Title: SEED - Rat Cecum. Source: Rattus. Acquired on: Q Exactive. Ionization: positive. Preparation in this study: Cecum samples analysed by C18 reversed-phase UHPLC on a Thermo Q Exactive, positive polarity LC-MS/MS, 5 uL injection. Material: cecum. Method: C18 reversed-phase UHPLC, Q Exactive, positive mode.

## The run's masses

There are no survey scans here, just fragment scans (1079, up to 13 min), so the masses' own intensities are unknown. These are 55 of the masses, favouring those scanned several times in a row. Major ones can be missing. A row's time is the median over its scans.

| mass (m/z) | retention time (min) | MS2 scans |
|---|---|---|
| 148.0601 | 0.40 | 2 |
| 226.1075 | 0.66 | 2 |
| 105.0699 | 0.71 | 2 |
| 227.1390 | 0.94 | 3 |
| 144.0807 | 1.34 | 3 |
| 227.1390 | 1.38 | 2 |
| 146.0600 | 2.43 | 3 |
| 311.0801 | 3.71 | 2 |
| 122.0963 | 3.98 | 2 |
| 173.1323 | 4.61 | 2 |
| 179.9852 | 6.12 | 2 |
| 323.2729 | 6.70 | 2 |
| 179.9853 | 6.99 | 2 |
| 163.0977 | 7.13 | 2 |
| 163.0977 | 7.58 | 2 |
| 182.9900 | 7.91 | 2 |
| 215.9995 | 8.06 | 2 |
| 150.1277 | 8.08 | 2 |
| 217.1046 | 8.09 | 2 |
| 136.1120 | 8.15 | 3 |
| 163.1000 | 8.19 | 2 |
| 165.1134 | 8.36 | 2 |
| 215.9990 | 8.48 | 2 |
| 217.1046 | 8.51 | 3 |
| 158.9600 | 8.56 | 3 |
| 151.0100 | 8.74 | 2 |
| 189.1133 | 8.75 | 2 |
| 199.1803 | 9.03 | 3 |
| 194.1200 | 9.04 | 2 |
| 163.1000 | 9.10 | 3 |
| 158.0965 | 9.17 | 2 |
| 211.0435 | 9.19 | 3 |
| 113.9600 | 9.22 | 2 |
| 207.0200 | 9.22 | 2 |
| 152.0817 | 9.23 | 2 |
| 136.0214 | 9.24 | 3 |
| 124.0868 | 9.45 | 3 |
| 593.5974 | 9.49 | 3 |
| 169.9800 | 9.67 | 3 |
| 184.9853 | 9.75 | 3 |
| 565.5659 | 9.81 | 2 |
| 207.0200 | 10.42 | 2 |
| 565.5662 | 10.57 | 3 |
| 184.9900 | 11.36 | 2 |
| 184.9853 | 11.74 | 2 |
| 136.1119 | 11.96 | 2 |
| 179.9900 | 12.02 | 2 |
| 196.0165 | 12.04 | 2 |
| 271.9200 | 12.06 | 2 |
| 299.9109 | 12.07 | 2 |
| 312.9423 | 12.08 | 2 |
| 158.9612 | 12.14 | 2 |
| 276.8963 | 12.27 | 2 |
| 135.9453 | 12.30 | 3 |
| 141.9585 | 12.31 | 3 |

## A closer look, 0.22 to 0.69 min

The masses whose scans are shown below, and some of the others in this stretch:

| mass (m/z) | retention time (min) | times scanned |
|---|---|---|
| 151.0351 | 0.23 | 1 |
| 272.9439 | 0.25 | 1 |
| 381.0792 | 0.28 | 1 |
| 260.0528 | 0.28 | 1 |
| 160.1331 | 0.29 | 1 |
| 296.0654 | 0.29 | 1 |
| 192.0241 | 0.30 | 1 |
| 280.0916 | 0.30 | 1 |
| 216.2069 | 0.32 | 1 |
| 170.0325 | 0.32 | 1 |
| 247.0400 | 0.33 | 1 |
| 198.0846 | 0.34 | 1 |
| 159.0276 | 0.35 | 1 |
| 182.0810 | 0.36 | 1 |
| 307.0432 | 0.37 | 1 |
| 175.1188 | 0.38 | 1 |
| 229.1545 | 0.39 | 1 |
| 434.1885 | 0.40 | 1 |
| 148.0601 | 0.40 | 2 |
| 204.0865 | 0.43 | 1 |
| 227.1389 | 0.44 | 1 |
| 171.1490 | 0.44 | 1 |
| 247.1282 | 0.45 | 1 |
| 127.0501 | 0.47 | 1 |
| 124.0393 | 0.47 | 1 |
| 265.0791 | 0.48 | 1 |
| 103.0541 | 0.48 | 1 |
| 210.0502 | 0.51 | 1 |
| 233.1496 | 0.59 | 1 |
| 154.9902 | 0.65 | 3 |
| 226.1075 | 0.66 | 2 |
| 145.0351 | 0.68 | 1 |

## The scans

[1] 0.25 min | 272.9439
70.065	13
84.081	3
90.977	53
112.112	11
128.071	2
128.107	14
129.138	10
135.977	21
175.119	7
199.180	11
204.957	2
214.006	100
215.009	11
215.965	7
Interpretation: Small ions: 70.065 C4H8N+. No formula scored well. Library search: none.

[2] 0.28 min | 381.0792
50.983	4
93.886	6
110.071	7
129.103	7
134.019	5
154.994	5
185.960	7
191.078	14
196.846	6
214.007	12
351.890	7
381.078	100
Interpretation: Reads as inorganic or metal-containing ion. A better scan would help confirm this.

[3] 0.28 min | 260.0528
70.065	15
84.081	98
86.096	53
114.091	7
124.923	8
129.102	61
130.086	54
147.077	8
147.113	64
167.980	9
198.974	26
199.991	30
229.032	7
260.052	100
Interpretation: Tentative composition C11H11NNaO5+. This ion alone may not settle the call.

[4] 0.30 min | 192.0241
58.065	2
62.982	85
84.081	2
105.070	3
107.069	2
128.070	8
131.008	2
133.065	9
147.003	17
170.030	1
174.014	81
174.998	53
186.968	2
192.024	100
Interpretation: Precursor loses NH3 to 174.998, H2O to 174.014, CH3NO to 147.003, C5H7NO3 to 62.982. No formula scored well. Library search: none.

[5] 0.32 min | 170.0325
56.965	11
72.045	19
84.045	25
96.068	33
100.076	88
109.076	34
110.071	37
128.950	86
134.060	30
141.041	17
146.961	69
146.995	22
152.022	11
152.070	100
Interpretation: Reads as inorganic or metal-containing ion. A better scan would help confirm this.

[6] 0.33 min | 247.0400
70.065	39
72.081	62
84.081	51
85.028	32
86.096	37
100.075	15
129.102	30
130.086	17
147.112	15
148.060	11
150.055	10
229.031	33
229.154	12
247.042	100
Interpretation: Small ions: 100.075 C5H10NO+, 85.028 C4H5O2+, 84.081 C5H10N+, 72.081 C4H10N+, 70.065 C4H8N+. Tentative formulas, best first: C10H13Cl2N2O+, score 0.15. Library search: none.

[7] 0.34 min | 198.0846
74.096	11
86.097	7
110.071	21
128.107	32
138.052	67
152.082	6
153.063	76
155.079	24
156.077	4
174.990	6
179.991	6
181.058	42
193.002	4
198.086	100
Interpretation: Likely Citrulline, NC(=O)NCCCC(N)C(=O)O (C6H13N3O3, [M+Na]+). Likely class: Carboxylic acids and derivatives.
Structure candidates for C6H13N3O3 [M+Na]+, most likely first:
Citrulline, NC(=O)NCCCC(N)C(=O)O (85%)
none of these (15%)
Annotated peaks:
74.096 C4H12N+ (loss of C2HN2NaO3)
86.097 C5H12N+ (loss of CHN2NaO3)
110.071 C5H8N3+
138.052 C5H9NNaO2+ (loss of CH4N2O)
153.063 C5H10N2NaO2+ (loss of CH3NO)
155.079 C5H12N2NaO2+ (loss of HNCO)
156.077 C6H10N3O2+
181.058 C6H10N2NaO3+ (loss of NH3)
198.086 C6H13N3NaO3+ precursor

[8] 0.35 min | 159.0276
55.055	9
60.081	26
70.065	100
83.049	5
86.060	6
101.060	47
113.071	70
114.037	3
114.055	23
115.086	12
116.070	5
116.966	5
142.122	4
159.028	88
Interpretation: Reads as inorganic or metal-containing ion. A better scan would help confirm this.

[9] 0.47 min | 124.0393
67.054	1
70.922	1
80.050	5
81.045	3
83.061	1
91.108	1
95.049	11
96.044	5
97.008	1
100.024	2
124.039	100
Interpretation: The ion is C6H6NO2+.

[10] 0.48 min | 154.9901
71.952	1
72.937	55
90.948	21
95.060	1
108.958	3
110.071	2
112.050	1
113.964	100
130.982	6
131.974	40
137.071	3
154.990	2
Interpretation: Reads as inorganic or metal-containing ion.

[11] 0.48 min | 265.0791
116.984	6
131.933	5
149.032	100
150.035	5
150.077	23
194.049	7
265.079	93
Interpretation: Tentatively Thymidine, Cc1cn(C2CC(O)C(CO)O2)c(=O)[nH]c1=O (C10H14N2O5, [M+Na]+). Likely class: Pyrimidine nucleosides. A better scan would help confirm this.
Structure candidates for C10H14N2O5 [M+Na]+, most likely first:
Thymidine, Cc1cn(C2CC(O)C(CO)O2)c(=O)[nH]c1=O (57%)
Cc1cn(C2OCC(O)C2CO)c(=O)nc1O (5%)
none of these (38%)
Annotated peaks:
149.032 C5H6N2NaO2+ (loss of C5H8O3)
265.079 C10H14N2NaO5+ precursor

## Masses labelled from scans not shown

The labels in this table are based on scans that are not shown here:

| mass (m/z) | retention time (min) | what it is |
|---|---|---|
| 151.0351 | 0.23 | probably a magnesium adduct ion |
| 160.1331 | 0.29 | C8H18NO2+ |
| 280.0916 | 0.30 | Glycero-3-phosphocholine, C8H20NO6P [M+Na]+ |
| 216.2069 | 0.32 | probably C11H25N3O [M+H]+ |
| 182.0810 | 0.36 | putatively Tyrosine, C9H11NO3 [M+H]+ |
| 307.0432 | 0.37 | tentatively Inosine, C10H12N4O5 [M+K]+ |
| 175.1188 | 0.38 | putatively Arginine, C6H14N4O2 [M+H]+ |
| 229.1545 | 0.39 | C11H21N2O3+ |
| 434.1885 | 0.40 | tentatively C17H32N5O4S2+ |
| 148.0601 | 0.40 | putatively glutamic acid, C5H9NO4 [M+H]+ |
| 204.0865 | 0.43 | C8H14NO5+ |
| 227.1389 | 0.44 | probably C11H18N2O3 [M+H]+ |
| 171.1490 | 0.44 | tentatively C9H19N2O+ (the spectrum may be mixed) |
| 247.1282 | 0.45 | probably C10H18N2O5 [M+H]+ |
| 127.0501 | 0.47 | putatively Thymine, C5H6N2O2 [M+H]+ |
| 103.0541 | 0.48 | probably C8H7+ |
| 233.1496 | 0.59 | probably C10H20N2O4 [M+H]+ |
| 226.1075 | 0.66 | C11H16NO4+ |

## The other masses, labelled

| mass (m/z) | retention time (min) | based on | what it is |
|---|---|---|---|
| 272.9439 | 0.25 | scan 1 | unknown |
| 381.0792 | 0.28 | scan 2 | probably an inorganic or metal-containing ion |
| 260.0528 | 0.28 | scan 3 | tentatively C11H11NNaO5+ |
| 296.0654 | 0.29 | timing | probably [M+K]+ of the molecule that gives 280.0916 (Glycero-3-phosphocholine) |
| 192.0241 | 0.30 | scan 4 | unknown |
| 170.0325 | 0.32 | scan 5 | probably an inorganic or metal-containing ion |
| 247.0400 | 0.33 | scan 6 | unknown |
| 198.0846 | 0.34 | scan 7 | likely Citrulline, C6H13N3O3 [M+Na]+ |
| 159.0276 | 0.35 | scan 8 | probably an inorganic or metal-containing ion |
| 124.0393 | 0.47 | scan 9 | probably C6H6NO2+ |
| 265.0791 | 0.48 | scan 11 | tentatively Thymidine, C10H14N2O5 [M+Na]+ |
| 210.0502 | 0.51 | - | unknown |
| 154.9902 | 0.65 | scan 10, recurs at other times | probably an inorganic or metal-containing ion (perhaps background, or a peak's tail) |
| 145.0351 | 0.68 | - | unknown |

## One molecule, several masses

- At 0.30 min, 2 masses probably come from one molecule, Glycero-3-phosphocholine (C8H20NO6P): 280.0916 [M+Na]+ and 296.0654 [M+K]+.